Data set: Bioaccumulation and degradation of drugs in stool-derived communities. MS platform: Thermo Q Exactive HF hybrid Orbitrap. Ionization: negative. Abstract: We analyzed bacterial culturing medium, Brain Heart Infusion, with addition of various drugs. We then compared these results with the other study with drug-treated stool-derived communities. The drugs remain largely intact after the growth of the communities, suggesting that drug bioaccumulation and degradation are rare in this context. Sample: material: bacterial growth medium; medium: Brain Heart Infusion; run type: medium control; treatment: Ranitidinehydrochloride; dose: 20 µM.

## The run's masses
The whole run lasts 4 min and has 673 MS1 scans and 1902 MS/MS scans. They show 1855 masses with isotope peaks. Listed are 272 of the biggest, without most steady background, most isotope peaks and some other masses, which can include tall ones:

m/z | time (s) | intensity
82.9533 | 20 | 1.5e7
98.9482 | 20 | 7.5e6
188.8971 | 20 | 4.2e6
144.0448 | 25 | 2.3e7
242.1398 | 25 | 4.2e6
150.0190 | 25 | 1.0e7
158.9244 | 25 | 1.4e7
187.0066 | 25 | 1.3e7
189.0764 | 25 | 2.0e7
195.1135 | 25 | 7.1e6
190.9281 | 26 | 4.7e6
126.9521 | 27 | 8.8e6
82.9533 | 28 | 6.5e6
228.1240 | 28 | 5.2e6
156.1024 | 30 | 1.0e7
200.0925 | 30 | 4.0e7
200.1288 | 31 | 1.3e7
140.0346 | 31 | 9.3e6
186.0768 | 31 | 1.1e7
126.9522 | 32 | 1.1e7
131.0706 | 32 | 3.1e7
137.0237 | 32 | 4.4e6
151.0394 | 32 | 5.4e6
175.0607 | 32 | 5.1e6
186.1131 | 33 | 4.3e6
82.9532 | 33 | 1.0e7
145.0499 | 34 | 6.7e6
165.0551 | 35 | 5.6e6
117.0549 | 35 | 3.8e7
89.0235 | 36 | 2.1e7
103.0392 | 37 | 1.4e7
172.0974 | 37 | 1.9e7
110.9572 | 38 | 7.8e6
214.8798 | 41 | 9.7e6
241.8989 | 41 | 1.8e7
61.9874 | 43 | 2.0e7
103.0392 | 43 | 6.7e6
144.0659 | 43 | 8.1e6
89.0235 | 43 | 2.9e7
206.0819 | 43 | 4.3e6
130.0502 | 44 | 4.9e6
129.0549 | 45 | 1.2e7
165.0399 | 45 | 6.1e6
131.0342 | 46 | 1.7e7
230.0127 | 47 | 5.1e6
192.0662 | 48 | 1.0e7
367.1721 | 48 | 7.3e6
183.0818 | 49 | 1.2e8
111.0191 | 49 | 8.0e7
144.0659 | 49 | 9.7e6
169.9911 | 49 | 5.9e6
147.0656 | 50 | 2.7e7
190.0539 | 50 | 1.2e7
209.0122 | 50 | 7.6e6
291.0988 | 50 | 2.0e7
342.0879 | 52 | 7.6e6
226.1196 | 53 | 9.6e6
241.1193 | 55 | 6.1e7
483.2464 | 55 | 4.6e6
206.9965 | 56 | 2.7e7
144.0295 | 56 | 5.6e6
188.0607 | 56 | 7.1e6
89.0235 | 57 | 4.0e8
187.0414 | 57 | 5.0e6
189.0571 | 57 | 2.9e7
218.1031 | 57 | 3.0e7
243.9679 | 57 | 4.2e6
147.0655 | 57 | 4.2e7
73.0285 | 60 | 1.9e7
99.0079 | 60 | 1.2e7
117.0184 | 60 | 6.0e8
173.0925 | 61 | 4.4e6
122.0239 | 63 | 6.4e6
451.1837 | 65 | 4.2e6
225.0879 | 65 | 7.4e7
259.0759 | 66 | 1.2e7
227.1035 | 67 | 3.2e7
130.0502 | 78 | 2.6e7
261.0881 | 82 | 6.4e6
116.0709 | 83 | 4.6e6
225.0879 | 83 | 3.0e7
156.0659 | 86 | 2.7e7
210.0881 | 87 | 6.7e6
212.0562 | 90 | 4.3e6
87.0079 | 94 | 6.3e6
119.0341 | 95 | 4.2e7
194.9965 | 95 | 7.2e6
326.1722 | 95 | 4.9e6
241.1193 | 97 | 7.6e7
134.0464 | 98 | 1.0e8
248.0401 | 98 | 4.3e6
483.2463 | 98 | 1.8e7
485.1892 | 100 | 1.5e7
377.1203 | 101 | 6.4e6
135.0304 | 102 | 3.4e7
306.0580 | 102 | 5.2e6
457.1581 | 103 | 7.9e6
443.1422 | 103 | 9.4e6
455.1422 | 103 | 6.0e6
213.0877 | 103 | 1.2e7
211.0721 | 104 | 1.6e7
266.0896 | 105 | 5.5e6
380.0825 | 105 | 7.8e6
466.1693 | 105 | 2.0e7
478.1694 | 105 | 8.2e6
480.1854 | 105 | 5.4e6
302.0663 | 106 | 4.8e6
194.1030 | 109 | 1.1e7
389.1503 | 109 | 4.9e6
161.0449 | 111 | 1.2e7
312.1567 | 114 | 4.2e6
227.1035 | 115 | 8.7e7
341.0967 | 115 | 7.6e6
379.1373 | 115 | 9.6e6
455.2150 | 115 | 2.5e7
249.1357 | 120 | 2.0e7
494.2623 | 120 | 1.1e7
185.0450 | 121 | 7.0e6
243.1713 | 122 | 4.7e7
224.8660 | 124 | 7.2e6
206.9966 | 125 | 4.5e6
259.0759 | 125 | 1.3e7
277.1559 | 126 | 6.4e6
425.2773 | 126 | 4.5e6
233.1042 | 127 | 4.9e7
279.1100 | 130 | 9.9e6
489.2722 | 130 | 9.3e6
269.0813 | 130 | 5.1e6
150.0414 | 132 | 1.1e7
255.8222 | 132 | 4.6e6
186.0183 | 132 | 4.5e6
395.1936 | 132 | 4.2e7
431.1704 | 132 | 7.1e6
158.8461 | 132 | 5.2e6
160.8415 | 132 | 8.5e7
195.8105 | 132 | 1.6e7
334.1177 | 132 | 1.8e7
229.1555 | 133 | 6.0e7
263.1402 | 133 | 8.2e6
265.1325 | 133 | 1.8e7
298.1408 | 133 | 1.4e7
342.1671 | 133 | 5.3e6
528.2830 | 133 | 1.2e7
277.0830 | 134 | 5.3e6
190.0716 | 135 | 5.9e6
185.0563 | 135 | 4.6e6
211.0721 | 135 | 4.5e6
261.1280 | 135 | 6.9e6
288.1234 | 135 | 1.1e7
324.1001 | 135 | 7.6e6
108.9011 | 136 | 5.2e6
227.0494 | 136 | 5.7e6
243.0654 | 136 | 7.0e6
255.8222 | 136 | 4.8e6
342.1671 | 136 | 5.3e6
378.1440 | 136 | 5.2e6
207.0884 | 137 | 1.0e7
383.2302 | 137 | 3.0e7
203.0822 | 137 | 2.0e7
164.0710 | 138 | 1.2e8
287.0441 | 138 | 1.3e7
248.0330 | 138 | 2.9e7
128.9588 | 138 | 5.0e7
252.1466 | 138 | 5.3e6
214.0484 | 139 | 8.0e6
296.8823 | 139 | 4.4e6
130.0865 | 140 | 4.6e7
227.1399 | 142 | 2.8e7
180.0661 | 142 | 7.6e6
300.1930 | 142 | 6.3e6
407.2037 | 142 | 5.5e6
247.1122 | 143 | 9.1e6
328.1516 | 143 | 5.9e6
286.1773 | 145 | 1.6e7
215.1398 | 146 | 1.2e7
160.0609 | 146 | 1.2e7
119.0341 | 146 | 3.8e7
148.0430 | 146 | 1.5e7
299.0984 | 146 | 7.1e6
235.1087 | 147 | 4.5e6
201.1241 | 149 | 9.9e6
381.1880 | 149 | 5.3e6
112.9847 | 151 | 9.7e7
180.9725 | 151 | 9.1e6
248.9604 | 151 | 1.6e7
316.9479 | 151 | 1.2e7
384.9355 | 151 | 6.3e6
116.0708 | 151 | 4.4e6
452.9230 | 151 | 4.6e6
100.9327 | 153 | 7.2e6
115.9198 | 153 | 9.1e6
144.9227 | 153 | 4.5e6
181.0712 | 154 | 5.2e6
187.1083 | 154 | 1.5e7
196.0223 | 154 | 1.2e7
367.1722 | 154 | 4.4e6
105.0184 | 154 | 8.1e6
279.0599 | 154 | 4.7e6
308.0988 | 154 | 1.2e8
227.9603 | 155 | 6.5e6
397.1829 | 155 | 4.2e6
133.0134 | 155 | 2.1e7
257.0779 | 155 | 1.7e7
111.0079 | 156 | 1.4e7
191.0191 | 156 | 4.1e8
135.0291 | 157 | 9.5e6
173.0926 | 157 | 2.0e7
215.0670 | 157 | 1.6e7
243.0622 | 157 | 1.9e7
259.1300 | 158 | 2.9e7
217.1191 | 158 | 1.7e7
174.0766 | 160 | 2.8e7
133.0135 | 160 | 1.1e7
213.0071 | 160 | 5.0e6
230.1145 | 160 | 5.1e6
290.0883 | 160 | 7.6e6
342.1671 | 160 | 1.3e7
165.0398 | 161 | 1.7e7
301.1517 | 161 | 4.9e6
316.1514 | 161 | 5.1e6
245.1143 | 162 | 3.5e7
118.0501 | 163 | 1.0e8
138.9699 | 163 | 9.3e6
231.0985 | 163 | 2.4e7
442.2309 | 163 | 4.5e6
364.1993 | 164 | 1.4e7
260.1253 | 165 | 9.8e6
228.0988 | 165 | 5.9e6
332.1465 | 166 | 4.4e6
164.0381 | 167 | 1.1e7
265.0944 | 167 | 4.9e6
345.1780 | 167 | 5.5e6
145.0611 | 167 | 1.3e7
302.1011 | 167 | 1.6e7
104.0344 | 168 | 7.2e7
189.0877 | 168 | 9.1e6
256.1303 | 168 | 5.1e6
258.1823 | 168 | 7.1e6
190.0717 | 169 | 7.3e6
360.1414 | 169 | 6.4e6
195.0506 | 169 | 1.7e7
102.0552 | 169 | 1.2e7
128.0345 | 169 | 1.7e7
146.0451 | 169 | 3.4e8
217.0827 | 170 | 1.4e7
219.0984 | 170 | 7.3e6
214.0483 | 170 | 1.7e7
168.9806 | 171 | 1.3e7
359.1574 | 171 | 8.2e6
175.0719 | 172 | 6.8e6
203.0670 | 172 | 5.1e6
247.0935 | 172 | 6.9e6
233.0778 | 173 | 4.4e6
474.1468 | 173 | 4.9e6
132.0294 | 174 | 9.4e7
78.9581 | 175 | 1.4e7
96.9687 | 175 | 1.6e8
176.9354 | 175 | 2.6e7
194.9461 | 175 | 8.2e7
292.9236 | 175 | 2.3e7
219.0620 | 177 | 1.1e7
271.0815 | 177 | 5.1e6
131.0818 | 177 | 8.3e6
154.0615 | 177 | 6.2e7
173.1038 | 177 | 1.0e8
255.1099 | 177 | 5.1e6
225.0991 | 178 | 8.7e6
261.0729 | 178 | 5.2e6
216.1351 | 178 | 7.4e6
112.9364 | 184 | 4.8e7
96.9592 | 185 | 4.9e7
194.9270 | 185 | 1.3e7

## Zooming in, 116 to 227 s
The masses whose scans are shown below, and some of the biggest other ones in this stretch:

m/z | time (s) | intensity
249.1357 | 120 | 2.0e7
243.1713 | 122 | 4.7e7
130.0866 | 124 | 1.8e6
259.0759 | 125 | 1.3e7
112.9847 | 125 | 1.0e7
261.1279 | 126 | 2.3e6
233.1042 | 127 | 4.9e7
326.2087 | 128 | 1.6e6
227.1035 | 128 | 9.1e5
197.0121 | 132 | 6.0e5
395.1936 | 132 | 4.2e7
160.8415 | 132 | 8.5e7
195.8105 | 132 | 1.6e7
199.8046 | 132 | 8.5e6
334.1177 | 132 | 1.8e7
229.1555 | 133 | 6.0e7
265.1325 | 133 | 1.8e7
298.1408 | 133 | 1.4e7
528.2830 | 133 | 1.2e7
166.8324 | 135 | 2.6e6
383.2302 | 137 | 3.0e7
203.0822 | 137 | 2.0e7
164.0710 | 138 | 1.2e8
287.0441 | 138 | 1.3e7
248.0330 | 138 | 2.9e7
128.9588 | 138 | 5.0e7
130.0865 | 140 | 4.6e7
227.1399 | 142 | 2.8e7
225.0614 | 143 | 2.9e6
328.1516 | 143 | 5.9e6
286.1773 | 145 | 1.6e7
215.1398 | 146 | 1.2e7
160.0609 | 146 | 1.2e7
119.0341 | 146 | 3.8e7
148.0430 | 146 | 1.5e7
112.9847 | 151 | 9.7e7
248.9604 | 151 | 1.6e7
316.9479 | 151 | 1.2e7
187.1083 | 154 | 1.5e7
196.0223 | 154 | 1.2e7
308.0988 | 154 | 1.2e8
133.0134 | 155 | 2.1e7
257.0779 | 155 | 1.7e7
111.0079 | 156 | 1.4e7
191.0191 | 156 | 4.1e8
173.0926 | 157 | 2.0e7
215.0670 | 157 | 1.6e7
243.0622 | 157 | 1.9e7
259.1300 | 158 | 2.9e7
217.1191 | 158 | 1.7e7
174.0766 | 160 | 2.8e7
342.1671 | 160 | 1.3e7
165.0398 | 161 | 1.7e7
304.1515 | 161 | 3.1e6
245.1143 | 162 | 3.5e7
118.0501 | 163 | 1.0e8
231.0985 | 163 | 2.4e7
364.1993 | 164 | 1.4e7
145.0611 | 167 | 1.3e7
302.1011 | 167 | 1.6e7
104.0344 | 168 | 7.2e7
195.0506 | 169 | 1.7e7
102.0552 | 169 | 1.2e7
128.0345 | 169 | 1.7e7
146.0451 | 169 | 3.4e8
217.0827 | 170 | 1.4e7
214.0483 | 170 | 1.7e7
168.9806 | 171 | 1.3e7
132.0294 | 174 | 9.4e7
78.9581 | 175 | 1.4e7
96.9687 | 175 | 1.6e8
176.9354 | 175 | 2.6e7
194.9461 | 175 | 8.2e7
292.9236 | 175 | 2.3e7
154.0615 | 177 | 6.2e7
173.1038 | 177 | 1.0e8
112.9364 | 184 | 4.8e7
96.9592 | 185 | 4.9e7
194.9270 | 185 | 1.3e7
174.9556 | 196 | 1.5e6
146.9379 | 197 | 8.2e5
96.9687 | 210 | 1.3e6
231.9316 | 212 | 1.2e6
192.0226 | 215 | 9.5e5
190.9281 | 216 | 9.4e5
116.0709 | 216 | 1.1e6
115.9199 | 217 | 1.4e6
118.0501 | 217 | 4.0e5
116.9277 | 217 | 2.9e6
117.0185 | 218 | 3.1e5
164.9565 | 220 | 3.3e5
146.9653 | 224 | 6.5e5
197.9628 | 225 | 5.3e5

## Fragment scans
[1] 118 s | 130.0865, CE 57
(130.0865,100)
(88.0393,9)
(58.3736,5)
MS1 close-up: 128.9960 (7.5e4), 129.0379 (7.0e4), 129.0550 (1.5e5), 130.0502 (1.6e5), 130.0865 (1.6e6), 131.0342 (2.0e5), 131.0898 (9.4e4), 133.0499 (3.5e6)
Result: Ion C6H12NO2-, likely [M-H]- of C6H13NO2; structure open. This scan alone may not settle the call. (p = 0.92).
Assigned peaks: 88.0393 = C3H6NO2-; 130.0865 = C6H12NO2- precursor
Ranked candidates for C6H13NO2 [M-H]-: 2-(propan-2-ylamino)propanoic acid, CC(C)NC(C)C(=O)O (0.12); 2-[methyl(propan-2-yl)amino]acetic acid, CC(C)N(C)CC(=O)O (0.04); none of these (0.84)

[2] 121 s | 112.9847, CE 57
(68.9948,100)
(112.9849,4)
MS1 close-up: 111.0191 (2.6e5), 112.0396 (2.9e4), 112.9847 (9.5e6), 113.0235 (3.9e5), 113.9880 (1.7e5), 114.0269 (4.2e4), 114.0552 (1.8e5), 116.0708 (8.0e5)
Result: [M-H]- of C2HF3O2, probably Trifluoroacetic acid, O=C(O)C(F)(F)F. This scan alone may not settle the call. (p = 0.77).
Assigned peaks: 68.9948 = CF3-; 112.9849 = C2F3O2- precursor
Ranked candidates for C2HF3O2 [M-H]-: Trifluoroacetic acid, O=C(O)C(F)(F)F (0.77); none of these (0.23)

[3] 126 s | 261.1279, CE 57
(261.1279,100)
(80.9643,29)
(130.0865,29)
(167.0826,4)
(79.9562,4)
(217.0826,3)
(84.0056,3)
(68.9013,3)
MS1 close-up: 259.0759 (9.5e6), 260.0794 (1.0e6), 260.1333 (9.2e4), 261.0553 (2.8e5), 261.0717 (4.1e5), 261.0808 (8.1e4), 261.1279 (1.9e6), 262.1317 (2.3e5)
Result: Best ion formula, uncertain: C11H21N2O3S-. (p = 0.64).
Assigned peaks: 80.9643 = HO3S-; 130.0865 = C6H12NO2-; 167.0826 = C8H11N2O2-; 261.1279 = C11H21N2O3S- precursor
Ranked candidates for C11H22N2O3S [M-H]-: methionylisoleucine, CCC(C)C(NC(=O)C(N)CCSC)C(=O)O (0.15); Met-Leu, CSCCC(N)C(=O)NC(CC(C)C)C(=O)O (0.07); none of these (0.78)

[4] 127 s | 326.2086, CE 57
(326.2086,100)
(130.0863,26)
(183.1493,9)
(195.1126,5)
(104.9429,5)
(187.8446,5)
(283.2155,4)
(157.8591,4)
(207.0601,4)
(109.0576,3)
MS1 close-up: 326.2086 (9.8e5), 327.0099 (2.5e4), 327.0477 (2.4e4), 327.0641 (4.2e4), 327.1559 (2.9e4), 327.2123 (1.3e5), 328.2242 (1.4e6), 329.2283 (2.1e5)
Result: Composition C16H28N3O4-; not identified further. This scan alone may not settle the call. (p = 0.98).
Assigned peaks: 130.0863 = C6H12NO2-; 183.1493 = C10H19N2O-; 195.1126 = C10H15N2O2-; 326.2086 = C16H28N3O4- precursor

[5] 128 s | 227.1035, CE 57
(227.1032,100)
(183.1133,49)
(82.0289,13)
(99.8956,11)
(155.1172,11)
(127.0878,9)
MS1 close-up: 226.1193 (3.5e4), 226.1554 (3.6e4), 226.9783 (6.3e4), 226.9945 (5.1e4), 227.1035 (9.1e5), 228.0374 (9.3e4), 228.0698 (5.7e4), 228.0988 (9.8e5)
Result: Likely Pyroglutamylvaline, CC(C)C(NC(=O)C1CCC(=O)N1)C(=O)O or a close isomer (C10H16N2O4, [M-H]-). This scan alone may not settle the call. (p = 0.79).
Assigned peaks: 82.0289 = C4H4NO-; 127.0878 = C6H11N2O-; 155.1172 = C8H15N2O-; 183.1133 = C9H15N2O2-; 227.1032 = C10H15N2O4- precursor

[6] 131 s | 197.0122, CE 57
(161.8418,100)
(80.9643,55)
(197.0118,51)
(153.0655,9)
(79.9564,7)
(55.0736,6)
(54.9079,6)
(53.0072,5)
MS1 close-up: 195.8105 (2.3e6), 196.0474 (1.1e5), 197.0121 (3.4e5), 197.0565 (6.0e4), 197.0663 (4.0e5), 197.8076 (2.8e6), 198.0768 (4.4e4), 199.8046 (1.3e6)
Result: Composition C5H9O6S-; not identified further. This scan alone may not settle the call. The spectrum may be mixed.

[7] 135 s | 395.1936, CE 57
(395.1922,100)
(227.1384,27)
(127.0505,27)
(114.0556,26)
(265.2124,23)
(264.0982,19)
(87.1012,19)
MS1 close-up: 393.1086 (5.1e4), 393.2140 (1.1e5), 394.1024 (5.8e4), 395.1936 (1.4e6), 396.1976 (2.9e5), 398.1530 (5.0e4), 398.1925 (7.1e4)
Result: Ion C18H27N4O6-, likely [M-H]- of C18H28N4O6; structure open. This scan alone may not settle the call. (p = 0.93).
Assigned peaks: 114.0556 = C5H8NO2-; 127.0505 = C5H7N2O2-; 227.1384 = C11H19N2O3-; 264.0982 = C12H14N3O4-; 395.1922 = C18H27N4O6- precursor
Ranked candidates for C18H28N4O6 [M-H]-: CCC(C)C(NC(=O)C1CCCN1C(=O)CNC(=O)C1CCC(=O)N1)C(=O)O (in silico) (0.08); CC(C)CC(NC(=O)C1CCCN1C(=O)CNC(=O)C1CCC(=O)N1)C(=O)O (in silico) (0.07); none of these (0.85)

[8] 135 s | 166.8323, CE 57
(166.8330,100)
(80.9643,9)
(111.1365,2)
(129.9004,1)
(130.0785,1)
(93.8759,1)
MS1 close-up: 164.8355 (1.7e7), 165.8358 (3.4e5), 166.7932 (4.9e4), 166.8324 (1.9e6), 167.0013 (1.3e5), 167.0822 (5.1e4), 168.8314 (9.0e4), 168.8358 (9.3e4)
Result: Likely inorganic or metal-containing ion. (p = 0.65)

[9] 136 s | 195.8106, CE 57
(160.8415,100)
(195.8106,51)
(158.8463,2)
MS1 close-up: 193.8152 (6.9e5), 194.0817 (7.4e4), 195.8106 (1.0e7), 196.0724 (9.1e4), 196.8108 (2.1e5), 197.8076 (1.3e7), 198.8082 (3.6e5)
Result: Likely inorganic or metal-containing ion. (p = 0.80)

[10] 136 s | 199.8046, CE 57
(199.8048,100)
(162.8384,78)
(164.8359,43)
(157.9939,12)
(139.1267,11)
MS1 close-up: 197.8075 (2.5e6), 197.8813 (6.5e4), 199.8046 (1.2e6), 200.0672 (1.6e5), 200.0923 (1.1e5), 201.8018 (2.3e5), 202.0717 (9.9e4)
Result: Likely inorganic or metal-containing ion. (p = 0.65)

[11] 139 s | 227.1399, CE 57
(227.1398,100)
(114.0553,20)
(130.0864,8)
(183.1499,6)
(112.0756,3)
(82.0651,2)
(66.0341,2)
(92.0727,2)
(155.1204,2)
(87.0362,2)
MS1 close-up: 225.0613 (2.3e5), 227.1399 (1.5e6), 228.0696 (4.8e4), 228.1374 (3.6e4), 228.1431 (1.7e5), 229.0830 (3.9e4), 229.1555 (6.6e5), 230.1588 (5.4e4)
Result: [M-H]- of C11H20N2O3; a weak lead is H-Ile-Pro-OH, CCC(C)C(N)C(=O)N1CCCC1C(=O)O or something close to it. (p = 0.50).
Assigned peaks: 66.0341 = C4H4N-; 82.0651 = C5H8N-; 112.0756 = C6H10NO-; 114.0553 = C5H8NO2-; 130.0864 = C6H12NO2-; 183.1499 = C10H19N2O-; 227.1398 = C11H19N2O3- precursor

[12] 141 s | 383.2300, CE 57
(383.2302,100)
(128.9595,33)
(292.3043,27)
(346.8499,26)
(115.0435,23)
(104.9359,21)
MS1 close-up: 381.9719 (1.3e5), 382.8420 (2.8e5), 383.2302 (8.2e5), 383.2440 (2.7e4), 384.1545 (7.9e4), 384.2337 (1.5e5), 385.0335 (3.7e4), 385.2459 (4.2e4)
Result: Composition C18H31N4O5-; not identified further. This scan alone may not settle the call.

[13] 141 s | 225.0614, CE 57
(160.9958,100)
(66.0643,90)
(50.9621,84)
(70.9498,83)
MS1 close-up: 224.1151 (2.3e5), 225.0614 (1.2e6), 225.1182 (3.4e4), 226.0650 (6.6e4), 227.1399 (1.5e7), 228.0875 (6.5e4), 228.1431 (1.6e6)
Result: Best ion formula, uncertain: C7H13O8-. Much of the strong signal is not assigned to this ion.

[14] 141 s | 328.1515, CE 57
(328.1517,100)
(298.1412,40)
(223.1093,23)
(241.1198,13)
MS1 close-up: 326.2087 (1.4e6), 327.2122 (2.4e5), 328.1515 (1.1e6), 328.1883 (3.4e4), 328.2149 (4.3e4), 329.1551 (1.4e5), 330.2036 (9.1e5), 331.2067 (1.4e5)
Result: Ion C14H22N3O6-, likely [M-H]- of C14H23N3O6; structure open. This scan alone may not settle the call. (p = 0.70).
Assigned peaks: 223.1093 = C11H15N2O3-; 298.1412 = C13H20N3O5-; 328.1517 = C14H22N3O6- precursor

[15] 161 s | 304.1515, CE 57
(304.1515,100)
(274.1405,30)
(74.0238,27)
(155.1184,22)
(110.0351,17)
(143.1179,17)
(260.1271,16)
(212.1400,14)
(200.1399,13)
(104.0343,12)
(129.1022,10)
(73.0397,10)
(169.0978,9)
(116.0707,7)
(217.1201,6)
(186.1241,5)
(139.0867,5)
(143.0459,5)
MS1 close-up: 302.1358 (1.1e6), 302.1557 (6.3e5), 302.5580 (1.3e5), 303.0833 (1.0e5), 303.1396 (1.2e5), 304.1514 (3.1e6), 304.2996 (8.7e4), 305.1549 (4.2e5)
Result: Best ion formula, uncertain: C12H22N3O6-. (p = 0.51).
Assigned peaks: 73.0397 = C2H5N2O-; 74.0238 = C2H4NO2-; 104.0343 = C3H6NO3-; 110.0351 = C4H4N3O-; 116.0707 = C5H10NO2-; 129.1022 = C6H13N2O-; 139.0867 = C7H11N2O-; 143.0459 = C5H7N2O3-; 143.1179 = C7H15N2O-; 155.1184 = C8H15N2O-; 169.0978 = C8H13N2O2-; 186.1241 = C8H16N3O2-; 200.1399 = C9H18N3O2-; 212.1400 = C10H18N3O2-; 274.1405 = C11H20N3O5-; 304.1515 = C12H22N3O6- precursor

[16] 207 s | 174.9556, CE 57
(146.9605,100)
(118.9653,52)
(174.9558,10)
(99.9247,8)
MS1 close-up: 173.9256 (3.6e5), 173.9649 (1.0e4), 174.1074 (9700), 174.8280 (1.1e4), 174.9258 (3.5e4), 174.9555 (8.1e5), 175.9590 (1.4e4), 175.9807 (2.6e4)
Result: Likely calcium adduct ion: CaC3H3O6-. (p = 0.89)

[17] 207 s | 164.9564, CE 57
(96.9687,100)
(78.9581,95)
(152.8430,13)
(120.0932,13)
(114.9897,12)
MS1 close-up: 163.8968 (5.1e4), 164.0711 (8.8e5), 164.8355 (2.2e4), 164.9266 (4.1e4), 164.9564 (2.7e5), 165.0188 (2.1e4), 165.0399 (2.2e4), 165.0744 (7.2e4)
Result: Likely inorganic or metal-containing ion. (p = 0.65)

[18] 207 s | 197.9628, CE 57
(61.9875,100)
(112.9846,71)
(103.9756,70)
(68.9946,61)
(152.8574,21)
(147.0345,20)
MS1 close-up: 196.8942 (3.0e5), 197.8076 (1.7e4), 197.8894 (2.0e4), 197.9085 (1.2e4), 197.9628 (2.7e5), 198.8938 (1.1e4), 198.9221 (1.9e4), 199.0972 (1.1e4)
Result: Likely salt cluster ion: C2NO5F3Na-. (p = 0.97)

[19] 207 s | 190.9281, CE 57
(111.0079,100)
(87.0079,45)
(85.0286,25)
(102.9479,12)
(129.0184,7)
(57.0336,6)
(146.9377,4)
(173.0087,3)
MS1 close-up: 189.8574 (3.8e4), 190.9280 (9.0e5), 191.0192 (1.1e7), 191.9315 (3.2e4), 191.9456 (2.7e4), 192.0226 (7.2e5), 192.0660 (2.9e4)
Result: Likely inorganic or metal-containing ion. This scan alone may not settle the call. (p = 0.78) The spectrum may be mixed.

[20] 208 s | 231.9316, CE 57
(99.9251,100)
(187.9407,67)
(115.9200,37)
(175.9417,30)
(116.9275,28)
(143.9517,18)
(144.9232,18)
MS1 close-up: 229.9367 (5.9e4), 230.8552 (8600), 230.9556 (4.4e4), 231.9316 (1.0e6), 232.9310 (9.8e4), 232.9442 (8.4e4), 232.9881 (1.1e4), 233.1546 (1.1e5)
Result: Likely inorganic or metal-containing ion. (p = 0.80)

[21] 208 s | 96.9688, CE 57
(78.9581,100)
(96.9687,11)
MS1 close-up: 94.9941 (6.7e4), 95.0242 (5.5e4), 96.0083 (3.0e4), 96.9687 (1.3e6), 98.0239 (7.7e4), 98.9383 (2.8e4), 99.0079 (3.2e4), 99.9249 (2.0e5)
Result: Best ion formula, uncertain: CH2ClO3-. This scan alone may not settle the call. (p = 0.79).
Assigned peaks: 78.9581 = CClO2-; 96.9687 = CH2ClO3- precursor

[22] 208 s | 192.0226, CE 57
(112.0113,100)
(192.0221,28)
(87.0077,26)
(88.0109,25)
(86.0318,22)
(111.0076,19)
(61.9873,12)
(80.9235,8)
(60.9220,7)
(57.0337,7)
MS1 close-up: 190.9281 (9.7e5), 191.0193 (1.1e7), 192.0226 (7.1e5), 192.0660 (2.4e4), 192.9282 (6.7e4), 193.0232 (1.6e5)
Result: Composition C6H7O7-; not identified further. What was isolated is the M+1 isotope of that ion.

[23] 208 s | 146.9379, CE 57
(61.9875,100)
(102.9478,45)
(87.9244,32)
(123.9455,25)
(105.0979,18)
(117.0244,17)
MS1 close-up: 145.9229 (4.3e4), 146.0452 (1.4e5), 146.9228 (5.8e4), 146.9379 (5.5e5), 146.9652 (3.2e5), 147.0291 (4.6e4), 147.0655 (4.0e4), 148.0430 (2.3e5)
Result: Likely inorganic or metal-containing ion. (p = 0.80)

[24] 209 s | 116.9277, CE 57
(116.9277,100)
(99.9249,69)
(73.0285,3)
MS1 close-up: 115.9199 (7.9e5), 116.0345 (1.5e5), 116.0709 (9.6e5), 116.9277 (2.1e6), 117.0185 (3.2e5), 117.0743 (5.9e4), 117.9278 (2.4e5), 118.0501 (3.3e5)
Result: Likely inorganic or metal-containing ion. (p = 0.65)

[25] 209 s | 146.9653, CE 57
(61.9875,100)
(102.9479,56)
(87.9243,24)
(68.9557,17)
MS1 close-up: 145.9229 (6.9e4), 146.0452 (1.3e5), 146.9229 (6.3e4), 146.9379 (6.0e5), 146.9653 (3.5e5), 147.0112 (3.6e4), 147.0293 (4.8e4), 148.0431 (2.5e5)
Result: Likely inorganic or metal-containing ion. This scan alone may not settle the call. (p = 0.78) The spectrum may be mixed.

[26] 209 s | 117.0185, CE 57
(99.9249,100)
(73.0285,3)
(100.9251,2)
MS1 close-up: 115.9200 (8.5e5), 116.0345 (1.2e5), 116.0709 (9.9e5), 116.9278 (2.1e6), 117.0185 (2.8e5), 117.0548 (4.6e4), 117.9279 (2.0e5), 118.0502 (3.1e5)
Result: Composition C4H5O4-; not identified further. The spectrum may be mixed.

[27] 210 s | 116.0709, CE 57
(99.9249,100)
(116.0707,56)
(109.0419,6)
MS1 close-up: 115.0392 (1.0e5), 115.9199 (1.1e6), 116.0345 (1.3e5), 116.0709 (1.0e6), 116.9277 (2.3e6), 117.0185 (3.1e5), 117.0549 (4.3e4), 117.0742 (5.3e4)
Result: Best ion formula, uncertain: C5H10NO2-. This scan alone may not settle the call. The spectrum may be mixed.

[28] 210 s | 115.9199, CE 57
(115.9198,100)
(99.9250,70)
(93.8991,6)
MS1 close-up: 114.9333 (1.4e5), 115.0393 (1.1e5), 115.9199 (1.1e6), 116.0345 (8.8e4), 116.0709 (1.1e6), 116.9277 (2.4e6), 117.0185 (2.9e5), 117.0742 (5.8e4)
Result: Likely inorganic or metal-containing ion. This scan alone may not settle the call. (p = 0.78) The spectrum may be mixed.

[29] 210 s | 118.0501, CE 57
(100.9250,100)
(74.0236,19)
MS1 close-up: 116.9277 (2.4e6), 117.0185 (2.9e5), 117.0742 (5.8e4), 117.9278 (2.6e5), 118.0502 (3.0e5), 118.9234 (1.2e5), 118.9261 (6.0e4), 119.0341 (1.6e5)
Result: Composition C4H8NO3-; not identified further. This scan alone may not settle the call. The spectrum may be mixed.

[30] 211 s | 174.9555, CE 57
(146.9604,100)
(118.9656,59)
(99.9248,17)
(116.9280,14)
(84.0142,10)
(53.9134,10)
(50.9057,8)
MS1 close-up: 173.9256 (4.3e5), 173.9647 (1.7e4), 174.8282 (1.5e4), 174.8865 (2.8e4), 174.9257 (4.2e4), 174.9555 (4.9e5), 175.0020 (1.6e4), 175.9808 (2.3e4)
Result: Likely calcium adduct ion: CaC3H3O6-. (p = 0.89)

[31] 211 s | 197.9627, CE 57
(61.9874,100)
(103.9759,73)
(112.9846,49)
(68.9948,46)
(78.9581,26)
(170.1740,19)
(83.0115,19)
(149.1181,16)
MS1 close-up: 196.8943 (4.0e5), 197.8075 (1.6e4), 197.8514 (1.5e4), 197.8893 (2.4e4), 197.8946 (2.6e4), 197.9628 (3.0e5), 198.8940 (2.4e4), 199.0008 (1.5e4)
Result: Likely salt cluster ion: C2NO5F3Na-. (p = 0.97)

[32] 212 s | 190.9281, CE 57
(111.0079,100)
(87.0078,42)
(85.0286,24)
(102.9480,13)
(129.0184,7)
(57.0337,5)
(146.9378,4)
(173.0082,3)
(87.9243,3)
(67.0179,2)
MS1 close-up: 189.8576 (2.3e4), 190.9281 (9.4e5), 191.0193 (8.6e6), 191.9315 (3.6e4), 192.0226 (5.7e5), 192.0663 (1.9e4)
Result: Likely inorganic or metal-containing ion. This scan alone may not settle the call. (p = 0.78) The spectrum may be mixed.

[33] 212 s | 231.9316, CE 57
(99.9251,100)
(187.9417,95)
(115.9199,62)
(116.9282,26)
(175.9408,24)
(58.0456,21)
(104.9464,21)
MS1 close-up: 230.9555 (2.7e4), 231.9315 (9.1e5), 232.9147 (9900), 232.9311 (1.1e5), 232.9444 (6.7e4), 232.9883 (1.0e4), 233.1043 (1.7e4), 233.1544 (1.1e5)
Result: Likely inorganic or metal-containing ion. (p = 0.80)

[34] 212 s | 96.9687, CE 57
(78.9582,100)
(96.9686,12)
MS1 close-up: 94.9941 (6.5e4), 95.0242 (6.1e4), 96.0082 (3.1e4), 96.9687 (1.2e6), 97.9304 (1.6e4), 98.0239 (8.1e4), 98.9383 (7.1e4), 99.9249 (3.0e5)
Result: Likely inorganic or metal-containing ion. (p = 0.65)

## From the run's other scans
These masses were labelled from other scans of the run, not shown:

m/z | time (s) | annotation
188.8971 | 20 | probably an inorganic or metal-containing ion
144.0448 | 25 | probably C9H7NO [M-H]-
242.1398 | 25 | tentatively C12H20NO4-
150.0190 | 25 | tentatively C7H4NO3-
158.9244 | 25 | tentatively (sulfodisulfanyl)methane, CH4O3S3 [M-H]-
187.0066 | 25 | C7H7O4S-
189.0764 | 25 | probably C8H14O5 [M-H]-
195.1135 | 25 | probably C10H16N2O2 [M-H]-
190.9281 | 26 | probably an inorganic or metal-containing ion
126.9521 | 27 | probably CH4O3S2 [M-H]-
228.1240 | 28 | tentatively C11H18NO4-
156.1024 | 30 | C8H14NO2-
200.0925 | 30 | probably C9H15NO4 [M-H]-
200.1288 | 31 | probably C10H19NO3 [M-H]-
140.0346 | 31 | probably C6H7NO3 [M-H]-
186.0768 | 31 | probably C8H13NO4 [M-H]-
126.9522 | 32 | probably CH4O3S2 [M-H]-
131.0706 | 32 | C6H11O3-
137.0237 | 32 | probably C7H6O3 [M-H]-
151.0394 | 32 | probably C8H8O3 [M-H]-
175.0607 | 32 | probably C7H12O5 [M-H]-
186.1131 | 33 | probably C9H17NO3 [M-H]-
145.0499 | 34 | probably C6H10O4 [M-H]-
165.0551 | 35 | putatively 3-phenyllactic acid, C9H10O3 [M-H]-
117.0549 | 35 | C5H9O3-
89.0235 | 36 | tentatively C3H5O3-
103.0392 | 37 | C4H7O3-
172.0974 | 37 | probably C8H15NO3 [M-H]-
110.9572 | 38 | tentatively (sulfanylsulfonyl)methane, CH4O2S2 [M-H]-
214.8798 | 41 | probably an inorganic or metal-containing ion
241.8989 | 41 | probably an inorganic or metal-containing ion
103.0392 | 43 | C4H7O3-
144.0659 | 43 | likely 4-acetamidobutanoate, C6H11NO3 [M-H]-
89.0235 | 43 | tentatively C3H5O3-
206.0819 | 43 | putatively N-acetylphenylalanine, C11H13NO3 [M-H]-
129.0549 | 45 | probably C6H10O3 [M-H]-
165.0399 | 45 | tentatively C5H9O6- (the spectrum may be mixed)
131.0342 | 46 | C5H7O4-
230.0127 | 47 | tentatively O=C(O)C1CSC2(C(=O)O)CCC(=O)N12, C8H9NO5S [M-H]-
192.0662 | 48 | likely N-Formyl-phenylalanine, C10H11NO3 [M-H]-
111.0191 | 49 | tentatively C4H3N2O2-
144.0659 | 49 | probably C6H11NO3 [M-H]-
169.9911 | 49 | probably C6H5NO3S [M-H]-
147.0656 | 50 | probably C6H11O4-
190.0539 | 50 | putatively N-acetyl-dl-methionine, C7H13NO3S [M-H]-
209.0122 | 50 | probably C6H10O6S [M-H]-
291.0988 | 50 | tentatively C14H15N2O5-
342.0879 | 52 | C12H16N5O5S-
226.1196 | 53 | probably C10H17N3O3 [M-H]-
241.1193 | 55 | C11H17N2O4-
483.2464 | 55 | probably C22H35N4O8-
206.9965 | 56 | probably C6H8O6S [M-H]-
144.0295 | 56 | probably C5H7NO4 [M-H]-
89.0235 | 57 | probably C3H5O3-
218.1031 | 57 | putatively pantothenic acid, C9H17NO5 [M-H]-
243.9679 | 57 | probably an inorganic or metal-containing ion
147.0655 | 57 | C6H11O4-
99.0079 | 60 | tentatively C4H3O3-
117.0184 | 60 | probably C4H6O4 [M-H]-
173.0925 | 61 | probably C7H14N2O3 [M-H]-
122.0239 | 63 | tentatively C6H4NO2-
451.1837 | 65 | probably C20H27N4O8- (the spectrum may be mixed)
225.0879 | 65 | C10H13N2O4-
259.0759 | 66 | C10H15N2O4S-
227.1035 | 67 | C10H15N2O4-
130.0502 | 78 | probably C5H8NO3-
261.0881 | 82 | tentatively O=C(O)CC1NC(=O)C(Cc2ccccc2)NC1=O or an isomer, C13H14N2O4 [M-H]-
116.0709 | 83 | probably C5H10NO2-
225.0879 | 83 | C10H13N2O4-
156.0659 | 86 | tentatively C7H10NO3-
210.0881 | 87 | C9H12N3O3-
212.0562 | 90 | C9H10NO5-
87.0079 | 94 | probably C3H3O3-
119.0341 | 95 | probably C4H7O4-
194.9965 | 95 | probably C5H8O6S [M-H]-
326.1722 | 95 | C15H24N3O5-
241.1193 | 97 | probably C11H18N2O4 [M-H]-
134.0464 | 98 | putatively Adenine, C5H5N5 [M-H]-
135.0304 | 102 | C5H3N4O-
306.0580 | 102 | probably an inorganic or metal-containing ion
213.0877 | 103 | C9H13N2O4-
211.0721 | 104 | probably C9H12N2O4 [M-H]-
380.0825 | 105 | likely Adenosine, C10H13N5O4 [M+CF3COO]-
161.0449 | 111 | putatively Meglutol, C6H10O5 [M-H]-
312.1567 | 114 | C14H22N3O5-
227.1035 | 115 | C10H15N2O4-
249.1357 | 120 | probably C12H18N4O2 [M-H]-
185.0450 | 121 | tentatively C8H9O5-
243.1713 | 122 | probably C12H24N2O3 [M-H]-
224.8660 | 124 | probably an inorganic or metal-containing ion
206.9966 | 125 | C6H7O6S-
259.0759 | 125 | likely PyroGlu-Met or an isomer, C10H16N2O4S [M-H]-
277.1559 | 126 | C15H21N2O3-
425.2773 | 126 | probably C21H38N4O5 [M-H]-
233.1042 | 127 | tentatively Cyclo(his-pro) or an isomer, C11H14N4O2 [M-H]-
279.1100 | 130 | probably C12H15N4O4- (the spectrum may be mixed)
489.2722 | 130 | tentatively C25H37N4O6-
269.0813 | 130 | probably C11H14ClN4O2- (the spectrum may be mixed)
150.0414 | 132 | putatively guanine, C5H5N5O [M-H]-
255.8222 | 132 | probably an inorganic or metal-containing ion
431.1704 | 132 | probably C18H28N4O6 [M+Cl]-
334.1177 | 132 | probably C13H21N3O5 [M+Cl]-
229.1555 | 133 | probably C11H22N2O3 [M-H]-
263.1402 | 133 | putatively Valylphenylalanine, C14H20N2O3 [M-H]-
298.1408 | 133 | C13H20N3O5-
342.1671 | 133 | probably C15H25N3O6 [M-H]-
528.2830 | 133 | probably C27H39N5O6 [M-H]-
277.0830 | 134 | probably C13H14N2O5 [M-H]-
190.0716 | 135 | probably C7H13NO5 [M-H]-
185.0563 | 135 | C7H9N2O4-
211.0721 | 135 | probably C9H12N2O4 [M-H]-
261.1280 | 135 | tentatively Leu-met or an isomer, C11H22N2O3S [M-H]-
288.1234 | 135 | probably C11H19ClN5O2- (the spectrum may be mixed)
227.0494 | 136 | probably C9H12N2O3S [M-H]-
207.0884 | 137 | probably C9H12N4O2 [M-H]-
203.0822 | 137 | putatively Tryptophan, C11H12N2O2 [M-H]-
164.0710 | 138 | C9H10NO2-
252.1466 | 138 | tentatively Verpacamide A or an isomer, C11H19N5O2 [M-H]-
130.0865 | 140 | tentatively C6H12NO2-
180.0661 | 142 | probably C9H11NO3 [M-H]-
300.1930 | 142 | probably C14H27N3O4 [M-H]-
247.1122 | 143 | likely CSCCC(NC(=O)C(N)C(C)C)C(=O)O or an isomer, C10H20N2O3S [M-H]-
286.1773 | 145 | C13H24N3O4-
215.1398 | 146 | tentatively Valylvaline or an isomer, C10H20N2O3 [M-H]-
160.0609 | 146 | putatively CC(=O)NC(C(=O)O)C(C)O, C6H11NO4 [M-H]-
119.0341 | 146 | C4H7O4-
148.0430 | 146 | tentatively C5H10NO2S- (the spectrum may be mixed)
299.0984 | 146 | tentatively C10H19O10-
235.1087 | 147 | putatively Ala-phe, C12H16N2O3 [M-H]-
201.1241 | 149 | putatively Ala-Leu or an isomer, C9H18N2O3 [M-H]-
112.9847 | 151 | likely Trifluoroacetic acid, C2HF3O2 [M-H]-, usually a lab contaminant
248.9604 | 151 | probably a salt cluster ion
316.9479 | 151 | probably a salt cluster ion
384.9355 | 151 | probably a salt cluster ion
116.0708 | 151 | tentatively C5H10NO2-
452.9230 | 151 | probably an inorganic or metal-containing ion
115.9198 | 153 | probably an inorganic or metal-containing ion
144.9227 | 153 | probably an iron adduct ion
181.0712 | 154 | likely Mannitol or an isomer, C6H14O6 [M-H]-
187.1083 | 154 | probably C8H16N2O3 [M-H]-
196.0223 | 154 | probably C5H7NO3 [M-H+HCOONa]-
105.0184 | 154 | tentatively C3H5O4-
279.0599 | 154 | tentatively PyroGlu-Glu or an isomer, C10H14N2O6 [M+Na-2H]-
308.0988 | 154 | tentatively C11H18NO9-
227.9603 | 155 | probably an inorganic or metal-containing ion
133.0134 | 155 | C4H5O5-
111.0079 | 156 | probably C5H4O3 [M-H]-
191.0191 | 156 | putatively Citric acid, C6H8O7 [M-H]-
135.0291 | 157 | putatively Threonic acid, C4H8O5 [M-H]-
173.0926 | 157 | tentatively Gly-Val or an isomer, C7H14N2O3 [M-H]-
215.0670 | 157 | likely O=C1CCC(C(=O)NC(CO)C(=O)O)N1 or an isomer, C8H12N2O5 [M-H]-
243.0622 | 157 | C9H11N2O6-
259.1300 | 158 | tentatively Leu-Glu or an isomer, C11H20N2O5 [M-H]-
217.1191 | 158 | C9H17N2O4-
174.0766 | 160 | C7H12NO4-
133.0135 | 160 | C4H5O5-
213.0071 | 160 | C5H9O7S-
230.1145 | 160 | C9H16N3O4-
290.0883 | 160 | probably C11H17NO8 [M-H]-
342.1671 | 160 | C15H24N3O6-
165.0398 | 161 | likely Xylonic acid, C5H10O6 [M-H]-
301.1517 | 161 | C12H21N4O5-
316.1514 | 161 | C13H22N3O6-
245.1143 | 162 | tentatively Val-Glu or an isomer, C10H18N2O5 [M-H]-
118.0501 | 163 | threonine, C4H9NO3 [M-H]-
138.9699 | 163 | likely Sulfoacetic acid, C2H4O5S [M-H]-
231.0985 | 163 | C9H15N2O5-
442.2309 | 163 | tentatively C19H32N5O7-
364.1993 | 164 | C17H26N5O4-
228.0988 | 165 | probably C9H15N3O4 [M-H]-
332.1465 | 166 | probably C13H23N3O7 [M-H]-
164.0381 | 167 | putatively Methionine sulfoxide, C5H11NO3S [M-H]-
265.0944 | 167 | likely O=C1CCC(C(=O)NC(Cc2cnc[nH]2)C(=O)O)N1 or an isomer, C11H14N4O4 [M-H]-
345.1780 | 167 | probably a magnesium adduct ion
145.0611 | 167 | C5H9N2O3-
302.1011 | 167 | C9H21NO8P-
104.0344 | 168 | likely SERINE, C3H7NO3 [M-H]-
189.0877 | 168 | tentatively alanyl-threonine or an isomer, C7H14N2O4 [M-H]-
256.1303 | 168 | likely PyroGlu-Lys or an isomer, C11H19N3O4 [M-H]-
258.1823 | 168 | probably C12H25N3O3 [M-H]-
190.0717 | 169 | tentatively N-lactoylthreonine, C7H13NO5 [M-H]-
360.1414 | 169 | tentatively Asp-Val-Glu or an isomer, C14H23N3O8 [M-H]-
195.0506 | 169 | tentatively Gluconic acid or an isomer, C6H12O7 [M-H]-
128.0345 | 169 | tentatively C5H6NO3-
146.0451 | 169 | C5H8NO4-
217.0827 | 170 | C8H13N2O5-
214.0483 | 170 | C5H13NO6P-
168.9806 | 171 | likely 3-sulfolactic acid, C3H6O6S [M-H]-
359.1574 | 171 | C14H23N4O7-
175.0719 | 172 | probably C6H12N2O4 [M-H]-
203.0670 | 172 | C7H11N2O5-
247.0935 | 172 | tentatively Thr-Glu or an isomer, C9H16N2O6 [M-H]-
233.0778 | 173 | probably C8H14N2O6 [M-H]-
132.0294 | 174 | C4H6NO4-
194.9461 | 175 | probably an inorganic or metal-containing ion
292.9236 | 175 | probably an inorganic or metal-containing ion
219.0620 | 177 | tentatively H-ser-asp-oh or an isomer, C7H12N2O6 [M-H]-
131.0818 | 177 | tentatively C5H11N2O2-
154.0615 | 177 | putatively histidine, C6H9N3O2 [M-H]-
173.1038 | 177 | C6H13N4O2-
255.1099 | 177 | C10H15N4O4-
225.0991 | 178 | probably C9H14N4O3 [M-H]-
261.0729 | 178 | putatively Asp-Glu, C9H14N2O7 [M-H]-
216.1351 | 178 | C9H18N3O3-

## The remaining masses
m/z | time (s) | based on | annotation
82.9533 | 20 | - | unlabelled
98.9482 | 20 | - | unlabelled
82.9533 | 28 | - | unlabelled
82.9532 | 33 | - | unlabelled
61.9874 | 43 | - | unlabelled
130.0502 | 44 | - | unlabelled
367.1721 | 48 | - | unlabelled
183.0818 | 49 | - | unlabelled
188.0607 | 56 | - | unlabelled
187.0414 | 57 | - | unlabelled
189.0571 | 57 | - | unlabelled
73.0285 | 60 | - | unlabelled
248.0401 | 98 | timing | probably [M+CF3COO]- of the molecule that gives 134.0464 (putatively Adenine)
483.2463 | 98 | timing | probably [2M-H]- of the molecule that gives 241.1193 (C11H18N2O4)
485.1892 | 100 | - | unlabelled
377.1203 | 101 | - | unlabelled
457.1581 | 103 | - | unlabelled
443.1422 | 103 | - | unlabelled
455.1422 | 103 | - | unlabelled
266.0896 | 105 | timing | probably [M-H]- of the molecule that gives 380.0825 (likely Adenosine)
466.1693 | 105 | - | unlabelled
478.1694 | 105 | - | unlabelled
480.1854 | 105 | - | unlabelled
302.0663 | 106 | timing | probably [M+Cl]- of the molecule that gives 380.0825 (likely Adenosine)
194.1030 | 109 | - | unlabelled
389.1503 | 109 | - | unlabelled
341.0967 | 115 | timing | probably [M+CF3COO]- of the molecule that gives 227.1035 (C10H16N2O4)
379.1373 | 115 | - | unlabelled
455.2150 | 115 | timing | probably [2M-H]- of the molecule that gives 227.1035 (C10H16N2O4)
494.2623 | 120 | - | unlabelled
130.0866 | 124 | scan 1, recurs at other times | probably C6H13NO2 [M-H]- (perhaps background, or a peak's tail)
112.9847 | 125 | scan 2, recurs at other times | likely Trifluoroacetic acid, C2HF3O2 [M-H]-, usually a lab contaminant (perhaps background, or a peak's tail)
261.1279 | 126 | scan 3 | tentatively C11H21N2O3S-
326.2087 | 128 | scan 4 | probably C16H28N3O4-
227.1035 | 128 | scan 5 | likely Pyroglutamylvaline or an isomer, C10H16N2O4 [M-H]-
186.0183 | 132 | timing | probably [M+Cl]- of the molecule that gives 150.0414 (putatively guanine)
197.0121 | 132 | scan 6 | probably C5H9O6S- (the spectrum may be mixed)
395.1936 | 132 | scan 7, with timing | probably [M-H]- of the molecule that gives 431.1704 (C18H28N4O6)
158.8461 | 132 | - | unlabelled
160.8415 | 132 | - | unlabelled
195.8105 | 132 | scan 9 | probably an inorganic or metal-containing ion
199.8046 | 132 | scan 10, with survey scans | probably an isotope peak of 197.8076
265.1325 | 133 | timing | probably [M+Cl]- of the molecule that gives 229.1555 (C11H22N2O3)
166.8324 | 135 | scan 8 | probably an inorganic or metal-containing ion
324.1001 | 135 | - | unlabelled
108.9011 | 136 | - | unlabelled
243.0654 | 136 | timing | probably [M+Cl]- of the molecule that gives 207.0884 (C9H12N4O2)
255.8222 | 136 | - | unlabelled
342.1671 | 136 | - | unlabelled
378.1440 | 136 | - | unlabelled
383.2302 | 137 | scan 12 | probably C18H31N4O5-
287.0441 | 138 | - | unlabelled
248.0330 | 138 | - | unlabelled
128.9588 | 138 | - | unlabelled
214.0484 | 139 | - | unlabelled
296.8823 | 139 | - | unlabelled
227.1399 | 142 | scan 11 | tentatively H-Ile-Pro-OH or an isomer, C11H20N2O3 [M-H]-
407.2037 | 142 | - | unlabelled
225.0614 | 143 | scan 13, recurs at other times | tentatively C7H13O8- (the spectrum may be mixed) (perhaps background, or a peak's tail)
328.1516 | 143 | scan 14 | probably C14H23N3O6 [M-H]-
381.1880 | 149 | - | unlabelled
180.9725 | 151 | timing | probably [M-H+HCOONa]- of the molecule that gives 112.9847 (likely Trifluoroacetic acid), usually a lab contaminant
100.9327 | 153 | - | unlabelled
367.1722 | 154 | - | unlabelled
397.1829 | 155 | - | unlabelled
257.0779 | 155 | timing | probably [M-H]- of the molecule that gives 279.0599 (tentatively PyroGlu-Glu or an isomer)
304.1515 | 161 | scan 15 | tentatively C12H22N3O6-
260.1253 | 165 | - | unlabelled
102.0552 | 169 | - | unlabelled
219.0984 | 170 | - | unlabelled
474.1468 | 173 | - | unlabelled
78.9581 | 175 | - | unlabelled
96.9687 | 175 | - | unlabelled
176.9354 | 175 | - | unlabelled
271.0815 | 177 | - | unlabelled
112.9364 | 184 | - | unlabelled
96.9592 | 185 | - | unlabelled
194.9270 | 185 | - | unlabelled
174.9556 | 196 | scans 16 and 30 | probably a calcium adduct ion
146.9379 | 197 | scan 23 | probably an inorganic or metal-containing ion
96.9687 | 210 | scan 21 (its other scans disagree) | tentatively CH2ClO3-
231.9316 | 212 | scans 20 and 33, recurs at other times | probably an inorganic or metal-containing ion (perhaps background, or a peak's tail)
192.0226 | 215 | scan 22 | perhaps an isotope peak of C6H7O7-
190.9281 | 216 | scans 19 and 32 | probably an inorganic or metal-containing ion
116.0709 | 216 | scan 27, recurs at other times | tentatively C5H10NO2- (the spectrum may be mixed) (perhaps background, or a peak's tail)
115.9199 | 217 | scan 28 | probably an inorganic or metal-containing ion
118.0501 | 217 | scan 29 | probably C4H8NO3- (the spectrum may be mixed)
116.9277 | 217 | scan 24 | probably an inorganic or metal-containing ion
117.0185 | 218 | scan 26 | probably C4H5O4- (the spectrum may be mixed)
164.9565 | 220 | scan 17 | probably an inorganic or metal-containing ion
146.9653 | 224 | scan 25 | probably an inorganic or metal-containing ion
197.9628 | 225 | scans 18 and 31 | probably a salt cluster ion

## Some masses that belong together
- At 97 s, 2 masses probably come from one molecule, C11H18N2O4: 241.1193 [M-H]- and 483.2463 [2M-H]-.
- At 98 s, 2 masses probably come from one molecule, putatively Adenine (C5H5N5): 134.0464 [M-H]- and 248.0401 [M+CF3COO]-.
- At 105 s, 3 masses probably come from one molecule, likely Adenosine (C10H13N5O4): 380.0825 [M+CF3COO]-, 266.0896 [M-H]- and 302.0663 [M+Cl]-.
- At 115 s, 3 masses probably come from one molecule, C10H16N2O4: 227.1035 [M-H]-, 341.0967 [M+CF3COO]- and 455.2150 [2M-H]-.
- At 132 s, 2 masses probably come from one molecule, putatively guanine (C5H5N5O): 150.0414 [M-H]- and 186.0183 [M+Cl]-.
- At 132 s, 2 masses probably come from one molecule, C18H28N4O6: 431.1704 [M+Cl]- and 395.1936 [M-H]-.
- At 133 s, 2 masses probably come from one molecule, C11H22N2O3: 229.1555 [M-H]- and 265.1325 [M+Cl]-.
- At 137 s, 2 masses probably come from one molecule, C9H12N4O2: 207.0884 [M-H]- and 243.0654 [M+Cl]-.
- At 151 s, 2 masses probably come from one molecule, likely Trifluoroacetic acid (C2HF3O2), usually a lab contaminant: 112.9847 [M-H]- and 180.9725 [M-H+HCOONa]-.
- At 154 s, 2 masses probably come from one molecule, tentatively PyroGlu-Glu or an isomer (C10H14N2O6): 279.0599 [M+Na-2H]- and 257.0779 [M-H]-.